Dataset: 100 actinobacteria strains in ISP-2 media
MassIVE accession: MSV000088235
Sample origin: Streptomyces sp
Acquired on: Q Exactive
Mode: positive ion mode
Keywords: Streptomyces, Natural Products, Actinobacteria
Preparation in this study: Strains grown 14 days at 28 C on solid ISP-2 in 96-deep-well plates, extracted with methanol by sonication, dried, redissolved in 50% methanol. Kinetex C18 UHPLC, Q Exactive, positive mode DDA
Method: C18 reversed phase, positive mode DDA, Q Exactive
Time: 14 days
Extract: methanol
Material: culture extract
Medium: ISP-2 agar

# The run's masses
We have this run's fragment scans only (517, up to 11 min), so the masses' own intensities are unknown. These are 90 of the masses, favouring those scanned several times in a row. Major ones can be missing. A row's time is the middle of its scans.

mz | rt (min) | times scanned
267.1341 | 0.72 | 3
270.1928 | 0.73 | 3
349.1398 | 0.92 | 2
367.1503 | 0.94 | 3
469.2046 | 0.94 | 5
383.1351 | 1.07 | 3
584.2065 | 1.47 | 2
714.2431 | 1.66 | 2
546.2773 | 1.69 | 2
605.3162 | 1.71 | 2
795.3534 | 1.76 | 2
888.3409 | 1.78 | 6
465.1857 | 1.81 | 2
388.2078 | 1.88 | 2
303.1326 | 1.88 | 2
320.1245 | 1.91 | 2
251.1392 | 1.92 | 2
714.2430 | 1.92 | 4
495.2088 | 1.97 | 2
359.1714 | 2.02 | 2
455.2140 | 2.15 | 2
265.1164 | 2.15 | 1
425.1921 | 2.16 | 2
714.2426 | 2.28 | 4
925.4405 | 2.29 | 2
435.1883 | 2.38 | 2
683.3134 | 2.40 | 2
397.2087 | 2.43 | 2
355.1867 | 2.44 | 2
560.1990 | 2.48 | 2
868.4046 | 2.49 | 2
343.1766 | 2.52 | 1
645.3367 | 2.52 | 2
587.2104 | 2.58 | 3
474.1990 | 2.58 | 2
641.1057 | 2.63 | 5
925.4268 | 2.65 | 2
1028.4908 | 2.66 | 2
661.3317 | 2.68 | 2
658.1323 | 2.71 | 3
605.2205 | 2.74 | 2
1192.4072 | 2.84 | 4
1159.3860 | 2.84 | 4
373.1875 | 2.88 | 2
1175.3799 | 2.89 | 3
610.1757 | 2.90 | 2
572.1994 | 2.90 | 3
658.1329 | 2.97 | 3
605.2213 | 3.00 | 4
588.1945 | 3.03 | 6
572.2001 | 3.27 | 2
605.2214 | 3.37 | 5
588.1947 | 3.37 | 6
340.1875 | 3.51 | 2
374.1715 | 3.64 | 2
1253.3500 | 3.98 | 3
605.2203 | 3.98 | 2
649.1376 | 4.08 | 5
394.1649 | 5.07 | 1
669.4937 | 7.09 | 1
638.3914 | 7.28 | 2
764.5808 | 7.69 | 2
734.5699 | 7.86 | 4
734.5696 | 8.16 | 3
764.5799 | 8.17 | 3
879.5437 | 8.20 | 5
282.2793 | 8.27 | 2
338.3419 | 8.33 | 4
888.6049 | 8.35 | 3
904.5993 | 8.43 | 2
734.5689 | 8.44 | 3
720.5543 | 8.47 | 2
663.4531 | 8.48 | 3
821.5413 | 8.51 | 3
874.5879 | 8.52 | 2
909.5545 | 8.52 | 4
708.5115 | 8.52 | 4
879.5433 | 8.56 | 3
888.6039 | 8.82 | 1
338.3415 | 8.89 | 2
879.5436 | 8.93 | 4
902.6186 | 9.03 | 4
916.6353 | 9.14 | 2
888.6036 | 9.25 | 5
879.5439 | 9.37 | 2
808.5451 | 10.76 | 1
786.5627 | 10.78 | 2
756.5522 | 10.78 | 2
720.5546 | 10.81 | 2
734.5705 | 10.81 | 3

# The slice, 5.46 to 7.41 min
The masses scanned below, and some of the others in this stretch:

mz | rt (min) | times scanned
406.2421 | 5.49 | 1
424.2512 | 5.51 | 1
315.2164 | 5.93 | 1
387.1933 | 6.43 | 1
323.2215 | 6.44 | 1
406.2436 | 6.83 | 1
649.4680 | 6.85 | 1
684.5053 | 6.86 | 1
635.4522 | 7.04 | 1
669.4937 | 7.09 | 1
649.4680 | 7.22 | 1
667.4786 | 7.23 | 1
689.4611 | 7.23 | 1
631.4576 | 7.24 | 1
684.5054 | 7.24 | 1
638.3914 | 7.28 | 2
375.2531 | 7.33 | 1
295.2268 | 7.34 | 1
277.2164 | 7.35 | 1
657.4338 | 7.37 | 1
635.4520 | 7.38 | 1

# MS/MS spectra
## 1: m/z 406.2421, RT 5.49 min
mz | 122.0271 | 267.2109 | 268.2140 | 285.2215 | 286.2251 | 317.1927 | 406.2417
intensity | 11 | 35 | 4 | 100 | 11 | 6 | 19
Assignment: Best ion formula, uncertain: C23H36NO3S+. Estimated probability 0.51.
Fragment ions: 406.2417 = C23H36NO3S+ precursor; 317.1927 = C20H29OS+ (C3H7NO2 lost); 285.2215 = C20H29O+; 267.2109 = C20H27+; 122.0271 = C3H8NO2S+

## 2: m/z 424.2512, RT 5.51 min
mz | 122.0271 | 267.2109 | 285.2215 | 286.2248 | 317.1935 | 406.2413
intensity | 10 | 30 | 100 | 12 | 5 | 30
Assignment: Ion C23H38NO4S+, likely [M+H]+ of C23H37NO4S; structure open. Estimated probability 0.94.
Fragment ions: 406.2413 = C23H36NO3S+ (H2O lost); 317.1935 = C20H29OS+; 285.2215 = C20H29O+; 267.2109 = C20H27+; 122.0271 = C3H8NO2S+

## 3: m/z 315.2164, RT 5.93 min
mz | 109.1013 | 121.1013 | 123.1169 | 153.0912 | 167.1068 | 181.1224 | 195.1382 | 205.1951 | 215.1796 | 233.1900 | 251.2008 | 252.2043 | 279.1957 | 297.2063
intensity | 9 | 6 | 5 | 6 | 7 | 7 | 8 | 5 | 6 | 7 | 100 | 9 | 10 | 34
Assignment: Ion C17H31O5+, likely [M+H]+ of C17H30O5; structure open. Estimated probability 0.93.
Fragment ions: 297.2063 = C17H29O4+ (H2O lost); 279.1957 = C17H27O3+ (2 H2O lost); 251.2008 = C16H27O2+ (CH2O2 + H2O lost); 233.1900 = C16H25O+; 215.1796 = C16H23+; 205.1951 = C15H25+; 195.1382 = C12H19O2+; 181.1224 = C11H17O2+; 167.1068 = C10H15O2+; 153.0912 = C9H13O2+; 123.1169 = C9H15+; 121.1013 = C9H13+; 109.1013 = C8H13+

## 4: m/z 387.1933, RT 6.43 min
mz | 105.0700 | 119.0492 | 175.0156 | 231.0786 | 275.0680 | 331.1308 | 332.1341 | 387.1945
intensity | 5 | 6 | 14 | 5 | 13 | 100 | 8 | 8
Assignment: Losses from the precursor: C4H8 to 331.1308. Small ions: 105.0700 C8H9+. Formula candidates: C19H32O6P+ 0.48. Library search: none.

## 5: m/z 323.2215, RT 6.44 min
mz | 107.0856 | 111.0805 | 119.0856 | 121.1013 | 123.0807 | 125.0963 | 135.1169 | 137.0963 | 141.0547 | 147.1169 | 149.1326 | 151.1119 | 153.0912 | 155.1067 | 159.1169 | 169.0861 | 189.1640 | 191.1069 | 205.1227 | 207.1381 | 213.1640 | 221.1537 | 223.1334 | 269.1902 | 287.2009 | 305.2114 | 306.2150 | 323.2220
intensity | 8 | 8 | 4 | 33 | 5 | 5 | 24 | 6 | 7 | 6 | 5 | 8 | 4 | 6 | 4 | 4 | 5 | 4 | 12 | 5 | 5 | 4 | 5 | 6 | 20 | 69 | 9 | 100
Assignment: The ion is C19H31O4+. Estimated probability 1.00.
Fragment ions: 323.2220 = C19H31O4+ precursor; 305.2114 = C19H29O3+ (H2O lost); 287.2009 = C19H27O2+ (2 H2O lost); 269.1902 = C19H25O+ (3 H2O lost); 223.1334 = C13H19O3+; 221.1537 = C14H21O2+; 213.1640 = C16H21+; 207.1381 = C13H19O2+; 205.1227 = C13H17O2+; 191.1069 = C12H15O2+; 189.1640 = C14H21+; 169.0861 = C9H13O3+; 159.1169 = C12H15+; 155.1067 = C9H15O2+; 153.0912 = C9H13O2+; 151.1119 = C10H15O+; 149.1326 = C11H17+; 147.1169 = C11H15+; 141.0547 = C7H9O3+; 137.0963 = C9H13O+; 135.1169 = C10H15+; 125.0963 = C8H13O+; 123.0807 = C8H11O+; 121.1013 = C9H13+; 119.0856 = C9H11+; 111.0805 = C7H11O+; 107.0856 = C8H11+

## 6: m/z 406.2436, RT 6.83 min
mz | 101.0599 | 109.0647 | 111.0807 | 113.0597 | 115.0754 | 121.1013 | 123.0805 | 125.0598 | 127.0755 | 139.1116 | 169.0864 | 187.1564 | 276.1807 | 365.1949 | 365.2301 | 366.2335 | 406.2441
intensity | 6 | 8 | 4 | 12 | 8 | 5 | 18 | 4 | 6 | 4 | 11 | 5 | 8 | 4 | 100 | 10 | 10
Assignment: Best ion formula, uncertain: C19H36NO8+. This scan alone may not settle the call. Some main peaks are unassigned, so the spectrum may be mixed.

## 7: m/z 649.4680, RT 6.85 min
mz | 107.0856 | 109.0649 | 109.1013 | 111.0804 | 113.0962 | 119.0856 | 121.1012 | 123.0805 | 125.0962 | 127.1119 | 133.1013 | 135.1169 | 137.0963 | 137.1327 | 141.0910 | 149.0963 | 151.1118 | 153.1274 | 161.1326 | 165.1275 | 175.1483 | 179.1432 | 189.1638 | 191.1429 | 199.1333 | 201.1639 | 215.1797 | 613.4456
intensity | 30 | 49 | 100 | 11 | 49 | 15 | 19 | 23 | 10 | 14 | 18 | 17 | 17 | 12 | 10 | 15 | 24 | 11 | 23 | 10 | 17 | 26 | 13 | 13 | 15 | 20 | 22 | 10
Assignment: Best ion formula, uncertain: C38H65O8+. Estimated probability 0.65.
Fragment ions: 613.4456 = C38H61O6+ (2 H2O lost); 215.1797 = C16H23+; 201.1639 = C15H21+; 199.1333 = C11H19O3+; 191.1429 = C13H19O+; 189.1638 = C14H21+; 179.1432 = C12H19O+; 175.1483 = C13H19+; 165.1275 = C11H17O+; 161.1326 = C12H17+; 153.1274 = C10H17O+; 151.1118 = C10H15O+; 149.0963 = C10H13O+; 141.0910 = C8H13O2+; 137.1327 = C10H17+; 137.0963 = C9H13O+; 135.1169 = C10H15+; 133.1013 = C10H13+; 127.1119 = C8H15O+; 125.0962 = C8H13O+; 123.0805 = C8H11O+; 121.1012 = C9H13+; 119.0856 = C9H11+; 113.0962 = C7H13O+; 111.0804 = C7H11O+; 109.1013 = C8H13+; 109.0649 = C7H9O+; 107.0856 = C8H11+

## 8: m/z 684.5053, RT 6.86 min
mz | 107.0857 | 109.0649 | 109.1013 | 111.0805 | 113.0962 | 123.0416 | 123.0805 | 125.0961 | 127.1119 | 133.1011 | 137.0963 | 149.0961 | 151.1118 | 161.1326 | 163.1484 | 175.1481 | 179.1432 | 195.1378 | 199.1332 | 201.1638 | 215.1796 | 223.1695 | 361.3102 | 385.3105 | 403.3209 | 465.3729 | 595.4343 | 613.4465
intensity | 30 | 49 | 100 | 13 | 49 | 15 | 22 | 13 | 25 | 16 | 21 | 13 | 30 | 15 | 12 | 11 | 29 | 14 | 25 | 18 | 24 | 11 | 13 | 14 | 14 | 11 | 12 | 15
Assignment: Ion C38H70NO9+, likely [M+NH4]+ of C38H66O9; structure open. Estimated probability 0.97.
Fragment ions: 613.4465 = C38H61O6+; 595.4343 = C38H59O5+; 403.3209 = C26H43O3+; 361.3102 = C24H41O2+; 223.1695 = C14H23O2+; 215.1796 = C16H23+; 201.1638 = C15H21+; 199.1332 = C11H19O3+; 195.1378 = C12H19O2+; 179.1432 = C12H19O+; 175.1481 = C13H19+; 163.1484 = C12H19+; 161.1326 = C12H17+; 151.1118 = C10H15O+; 149.0961 = C10H13O+; 137.0963 = C9H13O+; 133.1011 = C10H13+; 127.1119 = C8H15O+; 125.0961 = C8H13O+; 123.0805 = C8H11O+; 113.0962 = C7H13O+; 111.0805 = C7H11O+; 109.1013 = C8H13+; 109.0649 = C7H9O+; 107.0857 = C8H11+

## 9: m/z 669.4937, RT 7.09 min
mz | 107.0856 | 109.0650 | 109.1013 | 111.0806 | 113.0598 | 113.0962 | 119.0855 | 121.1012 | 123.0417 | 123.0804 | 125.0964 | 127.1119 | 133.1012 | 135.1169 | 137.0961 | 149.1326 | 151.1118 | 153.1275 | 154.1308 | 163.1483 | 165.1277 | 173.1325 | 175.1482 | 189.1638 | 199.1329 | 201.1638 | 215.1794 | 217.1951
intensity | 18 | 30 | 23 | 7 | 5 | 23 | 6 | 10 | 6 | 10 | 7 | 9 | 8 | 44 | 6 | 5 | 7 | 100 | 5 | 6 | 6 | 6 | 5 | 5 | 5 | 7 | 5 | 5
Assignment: Formula candidates: C38H69O9+ 0.82. Top candidate: [M+H]+ of C38H68O9. Under C38H69O9+: fragments: 217.1951 C16H25+, 215.1794 C16H23+, 201.1638 C15H21+, 199.1329 C11H19O3+, 189.1638 C14H21+, 175.1482 C13H19+, 173.1325 C13H17+, 165.1277 C11H17O+, 163.1483 C12H19+, 153.1275 C10H17O+, 151.1118 C10H15O+, 149.1326 C11H17+, 137.0961 C9H13O+, 135.1169 C10H15+, 133.1012 C10H13+, 127.1119 C8H15O+, 125.0964 C8H13O+, 123.0804 C8H11O+, 121.1012 C9H13+, 119.0855 C9H11+, 113.0962 C7H13O+, 113.0598 C6H9O2+, 111.0806 C7H11O+, 109.1013 C8H13+, 109.0650 C7H9O+, 107.0856 C8H11+. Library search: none.

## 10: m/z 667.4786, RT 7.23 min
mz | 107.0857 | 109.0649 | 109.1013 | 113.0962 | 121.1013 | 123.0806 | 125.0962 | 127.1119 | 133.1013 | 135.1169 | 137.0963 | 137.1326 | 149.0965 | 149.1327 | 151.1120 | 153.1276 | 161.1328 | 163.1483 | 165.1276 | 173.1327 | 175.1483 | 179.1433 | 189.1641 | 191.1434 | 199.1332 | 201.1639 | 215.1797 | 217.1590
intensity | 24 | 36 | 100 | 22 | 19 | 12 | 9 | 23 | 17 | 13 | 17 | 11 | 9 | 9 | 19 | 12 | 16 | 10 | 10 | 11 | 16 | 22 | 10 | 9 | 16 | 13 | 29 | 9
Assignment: The ion is C38H67O9+. This ion alone may not settle the call. Estimated probability 0.95.
Fragment ions: 217.1590 = C15H21O+; 215.1797 = C16H23+; 201.1639 = C15H21+; 199.1332 = C11H19O3+; 191.1434 = C13H19O+; 189.1641 = C14H21+; 179.1433 = C12H19O+; 175.1483 = C13H19+; 173.1327 = C13H17+; 165.1276 = C11H17O+; 163.1483 = C12H19+; 161.1328 = C12H17+; 153.1276 = C10H17O+; 151.1120 = C10H15O+; 149.1327 = C11H17+; 149.0965 = C10H13O+; 137.1326 = C10H17+; 137.0963 = C9H13O+; 135.1169 = C10H15+; 133.1013 = C10H13+; 127.1119 = C8H15O+; 125.0962 = C8H13O+; 123.0806 = C8H11O+; 121.1013 = C9H13+; 113.0962 = C7H13O+; 109.1013 = C8H13+; 109.0649 = C7H9O+; 107.0857 = C8H11+

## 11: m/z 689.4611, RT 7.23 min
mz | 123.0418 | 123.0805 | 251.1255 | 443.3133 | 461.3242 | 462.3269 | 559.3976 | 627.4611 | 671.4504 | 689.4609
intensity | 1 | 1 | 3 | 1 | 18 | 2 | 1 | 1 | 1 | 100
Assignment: Ion C38H66NaO9+, likely [M+Na]+ of C38H66O9; structure open. This ion alone may not settle the call. Estimated probability 0.91.
Fragment ions: 689.4609 = C38H66NaO9+ precursor; 671.4504 = C38H64NaO8+ (H2O lost); 627.4611 = C37H64NaO6+ (CH2O3 lost); 251.1255 = C12H20NaO4+; 123.0805 = C8H11O+; 123.0418 = C5H8NaO2+

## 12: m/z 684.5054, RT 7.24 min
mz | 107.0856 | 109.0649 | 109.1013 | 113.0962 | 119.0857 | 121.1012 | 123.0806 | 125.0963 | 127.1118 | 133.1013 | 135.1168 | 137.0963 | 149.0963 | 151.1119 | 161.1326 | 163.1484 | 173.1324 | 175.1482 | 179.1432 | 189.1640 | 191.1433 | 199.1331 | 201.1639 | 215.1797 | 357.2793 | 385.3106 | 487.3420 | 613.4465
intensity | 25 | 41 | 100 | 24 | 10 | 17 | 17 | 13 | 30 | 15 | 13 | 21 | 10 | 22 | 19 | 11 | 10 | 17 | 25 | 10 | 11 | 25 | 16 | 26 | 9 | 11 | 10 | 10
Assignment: Elutes with scan 11, and the two masses fit one molecule, C38H66O9, as [M+Na]+ there and [M+NH4]+ here. The ion is then C38H70NO9+.
Fragment ions: 613.4465 = C38H61O6+; 357.2793 = C24H37O2+; 215.1797 = C16H23+; 201.1639 = C15H21+; 199.1331 = C11H19O3+; 191.1433 = C13H19O+; 189.1640 = C14H21+; 179.1432 = C12H19O+; 175.1482 = C13H19+; 173.1324 = C13H17+; 163.1484 = C12H19+; 161.1326 = C12H17+; 151.1119 = C10H15O+; 149.0963 = C10H13O+; 137.0963 = C9H13O+; 135.1168 = C10H15+; 133.1013 = C10H13+; 127.1118 = C8H15O+; 125.0963 = C8H13O+; 123.0806 = C8H11O+; 121.1012 = C9H13+; 119.0857 = C9H11+; 113.0962 = C7H13O+; 109.1013 = C8H13+; 109.0649 = C7H9O+; 107.0856 = C8H11+

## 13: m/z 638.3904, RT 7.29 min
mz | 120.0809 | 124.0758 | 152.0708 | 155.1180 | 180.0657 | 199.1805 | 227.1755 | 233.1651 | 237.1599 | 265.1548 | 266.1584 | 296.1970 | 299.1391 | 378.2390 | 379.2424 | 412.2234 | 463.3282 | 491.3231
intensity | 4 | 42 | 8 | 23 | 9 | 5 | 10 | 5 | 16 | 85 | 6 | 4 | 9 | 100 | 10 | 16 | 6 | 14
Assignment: Ion C35H52N5O6+, likely [M+H]+ of C35H51N5O6; structure open. Estimated probability 0.99.
Fragment ions: 491.3231 = C26H43N4O5+; 463.3282 = C25H43N4O4+; 412.2234 = C23H30N3O4+; 378.2390 = C20H32N3O4+; 299.1391 = C17H19N2O3+; 296.1970 = C15H26N3O3+; 265.1548 = C14H21N2O3+; 237.1599 = C13H21N2O2+; 233.1651 = C14H21N2O+; 227.1755 = C12H23N2O2+; 199.1805 = C11H23N2O+; 180.0657 = C9H10NO3+; 155.1180 = C8H15N2O+; 152.0708 = C8H10NO2+; 124.0758 = C7H10NO+; 120.0809 = C8H10N+

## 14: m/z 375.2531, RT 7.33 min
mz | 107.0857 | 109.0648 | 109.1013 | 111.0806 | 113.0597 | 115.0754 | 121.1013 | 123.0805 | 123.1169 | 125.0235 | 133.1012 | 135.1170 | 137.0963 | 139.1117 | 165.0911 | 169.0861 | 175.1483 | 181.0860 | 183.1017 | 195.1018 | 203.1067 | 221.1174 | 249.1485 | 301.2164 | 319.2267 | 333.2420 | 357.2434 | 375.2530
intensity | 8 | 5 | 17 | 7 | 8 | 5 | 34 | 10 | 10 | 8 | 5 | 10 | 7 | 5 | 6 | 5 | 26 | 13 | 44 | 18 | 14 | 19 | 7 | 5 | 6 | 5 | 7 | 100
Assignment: The ion is C23H35O4+. Estimated probability 0.99.
Fragment ions: 375.2530 = C23H35O4+ precursor; 357.2434 = C23H33O3+ (H2O lost); 333.2420 = C21H33O3+ (C2H2O lost); 319.2267 = C20H31O3+ (C3H4O lost); 301.2164 = C20H29O2+ (C3H6O2 lost); 249.1485 = C15H21O3+; 221.1174 = C13H17O3+; 203.1067 = C13H15O2+; 195.1018 = C11H15O3+; 183.1017 = C10H15O3+; 181.0860 = C10H13O3+; 175.1483 = C13H19+; 169.0861 = C9H13O3+; 165.0911 = C10H13O2+; 139.1117 = C9H15O+; 137.0963 = C9H13O+; 135.1170 = C10H15+; 133.1012 = C10H13+; 125.0235 = C6H5O3+; 123.1169 = C9H15+; 123.0805 = C8H11O+; 121.1013 = C9H13+; 115.0754 = C6H11O2+; 113.0597 = C6H9O2+; 111.0806 = C7H11O+; 109.1013 = C8H13+; 109.0648 = C7H9O+; 107.0857 = C8H11+

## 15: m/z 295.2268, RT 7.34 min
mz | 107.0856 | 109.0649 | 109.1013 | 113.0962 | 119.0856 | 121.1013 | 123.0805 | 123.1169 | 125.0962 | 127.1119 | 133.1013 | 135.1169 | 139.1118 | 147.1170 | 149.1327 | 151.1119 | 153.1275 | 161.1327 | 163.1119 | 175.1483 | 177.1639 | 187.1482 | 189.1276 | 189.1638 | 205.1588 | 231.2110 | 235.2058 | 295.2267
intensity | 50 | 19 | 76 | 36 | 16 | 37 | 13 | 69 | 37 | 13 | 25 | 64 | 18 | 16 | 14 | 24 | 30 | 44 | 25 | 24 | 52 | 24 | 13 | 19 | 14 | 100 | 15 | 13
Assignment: Ion C18H31O3+, likely [M+H]+ of C18H30O3; structure open. Estimated probability 0.88.
Fragment ions: 295.2267 = C18H31O3+ precursor; 235.2058 = C16H27O+ (C2H4O2 lost); 231.2110 = C17H27+ (CH2O2 + H2O lost); 205.1588 = C14H21O+ (C4H10O2 lost); 189.1638 = C14H21+; 177.1639 = C13H21+; 175.1483 = C13H19+; 163.1119 = C11H15O+; 161.1327 = C12H17+; 153.1275 = C10H17O+; 151.1119 = C10H15O+; 149.1327 = C11H17+; 147.1170 = C11H15+; 139.1118 = C9H15O+; 135.1169 = C10H15+; 133.1013 = C10H13+; 127.1119 = C8H15O+; 125.0962 = C8H13O+; 123.1169 = C9H15+; 123.0805 = C8H11O+; 121.1013 = C9H13+; 119.0856 = C9H11+; 113.0962 = C7H13O+; 109.1013 = C8H13+; 109.0649 = C7H9O+; 107.0856 = C8H11+

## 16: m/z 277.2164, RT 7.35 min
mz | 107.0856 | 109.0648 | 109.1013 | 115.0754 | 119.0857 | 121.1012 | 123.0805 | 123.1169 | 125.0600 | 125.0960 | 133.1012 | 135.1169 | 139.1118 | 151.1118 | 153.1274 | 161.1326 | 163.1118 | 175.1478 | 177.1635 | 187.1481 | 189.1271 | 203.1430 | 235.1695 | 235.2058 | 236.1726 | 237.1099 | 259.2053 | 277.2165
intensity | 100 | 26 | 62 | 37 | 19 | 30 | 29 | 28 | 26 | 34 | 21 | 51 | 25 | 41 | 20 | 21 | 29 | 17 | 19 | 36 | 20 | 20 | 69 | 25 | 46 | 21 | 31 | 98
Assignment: Comes out with scan 15, and the two masses fit one molecule, C18H30O3, as [M+H]+ there and [M+H-H2O]+ here. So this ion is probably C18H29O2+.
Fragment ions: 277.2165 = C18H29O2+ precursor; 259.2053 = C18H27O+ (H2O lost); 235.2058 = C16H27O+ (C2H2O lost); 235.1695 = C15H23O2+ (C3H6 lost); 203.1430 = C14H19O+ (C4H10O lost); 189.1271 = C13H17O+ (C5H12O lost); 187.1481 = C14H19+ (C4H10O2 lost); 177.1635 = C13H21+; 175.1478 = C13H19+; 163.1118 = C11H15O+; 161.1326 = C12H17+; 153.1274 = C10H17O+; 151.1118 = C10H15O+; 139.1118 = C9H15O+; 135.1169 = C10H15+; 133.1012 = C10H13+; 125.0960 = C8H13O+; 125.0600 = C7H9O2+; 123.1169 = C9H15+; 123.0805 = C8H11O+; 121.1012 = C9H13+; 119.0857 = C9H11+; 115.0754 = C6H11O2+; 109.1013 = C8H13+; 109.0648 = C7H9O+; 107.0856 = C8H11+

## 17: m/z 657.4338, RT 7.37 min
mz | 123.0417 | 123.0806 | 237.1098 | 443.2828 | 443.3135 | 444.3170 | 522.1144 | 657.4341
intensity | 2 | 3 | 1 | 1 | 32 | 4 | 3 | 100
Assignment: Best ion formula, uncertain: C37H62NaO8+. Estimated probability 0.60.
Fragment ions: 657.4341 = C37H62NaO8+ precursor; 237.1098 = C11H18NaO4+; 123.0806 = C8H11O+; 123.0417 = C5H8NaO2+

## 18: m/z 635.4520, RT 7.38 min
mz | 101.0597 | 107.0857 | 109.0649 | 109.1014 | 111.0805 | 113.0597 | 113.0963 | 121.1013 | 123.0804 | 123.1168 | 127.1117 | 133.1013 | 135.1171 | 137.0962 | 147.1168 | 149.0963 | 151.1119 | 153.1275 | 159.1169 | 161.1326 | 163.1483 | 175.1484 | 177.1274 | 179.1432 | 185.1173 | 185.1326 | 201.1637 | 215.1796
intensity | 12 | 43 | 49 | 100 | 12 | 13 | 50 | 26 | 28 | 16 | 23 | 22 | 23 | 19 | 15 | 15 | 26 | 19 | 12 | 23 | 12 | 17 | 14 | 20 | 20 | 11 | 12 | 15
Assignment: Formula candidates: C37H63O8+ 0.81. Top candidate: [M+H]+ of C37H62O8. Under C37H63O8+: fragments: 215.1796 C16H23+, 201.1637 C15H21+, 185.1326 C14H17+, 185.1173 C10H17O3+, 179.1432 C12H19O+, 177.1274 C12H17O+, 175.1484 C13H19+, 163.1483 C12H19+, 161.1326 C12H17+, 159.1169 C12H15+, 153.1275 C10H17O+, 151.1119 C10H15O+, 149.0963 C10H13O+, 147.1168 C11H15+, 137.0962 C9H13O+, 135.1171 C10H15+, 133.1013 C10H13+, 127.1117 C8H15O+, 123.1168 C9H15+, 123.0804 C8H11O+, 121.1013 C9H13+, 113.0963 C7H13O+, 113.0597 C6H9O2+, 111.0805 C7H11O+, 109.1014 C8H13+, 109.0649 C7H9O+, 107.0857 C8H11+, 101.0597 C5H9O2+. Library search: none.

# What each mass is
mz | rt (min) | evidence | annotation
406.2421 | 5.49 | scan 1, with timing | probably [M+H-H2O]+ of the molecule that gives 424.2512 (C23H37NO4S)
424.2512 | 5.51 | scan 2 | probably C23H37NO4S [M+H]+
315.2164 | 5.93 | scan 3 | probably C17H30O5 [M+H]+
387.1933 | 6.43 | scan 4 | unknown
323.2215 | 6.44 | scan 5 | C19H31O4+
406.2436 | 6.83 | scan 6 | tentatively C19H36NO8+ (the spectrum may be mixed)
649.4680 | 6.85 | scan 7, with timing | probably [M+H-H2O]+ of the molecule that gives 684.5053 (C38H66O9)
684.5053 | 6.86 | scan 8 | probably C38H66O9 [M+NH4]+
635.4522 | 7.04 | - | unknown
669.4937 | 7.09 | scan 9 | unknown
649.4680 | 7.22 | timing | probably [M+H-H2O]+ of the molecule that gives 684.5054 (C38H66O9)
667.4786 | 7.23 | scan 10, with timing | probably [M+H]+ of the molecule that gives 684.5054 (C38H66O9)
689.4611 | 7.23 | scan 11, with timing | probably [M+Na]+ of the molecule that gives 684.5054 (C38H66O9)
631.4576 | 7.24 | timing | probably [M+H-2H2O]+ of the molecule that gives 684.5054 (C38H66O9)
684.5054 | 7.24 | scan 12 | probably C38H66O9 [M+NH4]+
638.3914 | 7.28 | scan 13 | probably C35H51N5O6 [M+H]+
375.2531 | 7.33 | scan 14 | C23H35O4+
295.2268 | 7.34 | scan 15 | probably C18H30O3 [M+H]+
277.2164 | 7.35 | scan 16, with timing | probably [M+H-H2O]+ of the molecule that gives 295.2268 (C18H30O3)
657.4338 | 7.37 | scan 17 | tentatively C37H62NaO8+
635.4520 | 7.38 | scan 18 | unknown

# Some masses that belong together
- At 5.51 min, 2 masses probably come from one molecule, C23H37NO4S: 424.2512 [M+H]+ and 406.2421 [M+H-H2O]+.
- At 6.86 min, 2 masses probably come from one molecule, C38H66O9: 684.5053 [M+NH4]+ and 649.4680 [M+H-H2O]+.
- At 7.24 min, 5 masses probably come from one molecule, C38H66O9: 684.5054 [M+NH4]+, 667.4786 [M+H]+, 689.4611 [M+Na]+, 649.4680 [M+H-H2O]+ and 631.4576 [M+H-2H2O]+.
- At 7.34 min, 2 masses probably come from one molecule, C18H30O3: 295.2268 [M+H]+ and 277.2164 [M+H-H2O]+.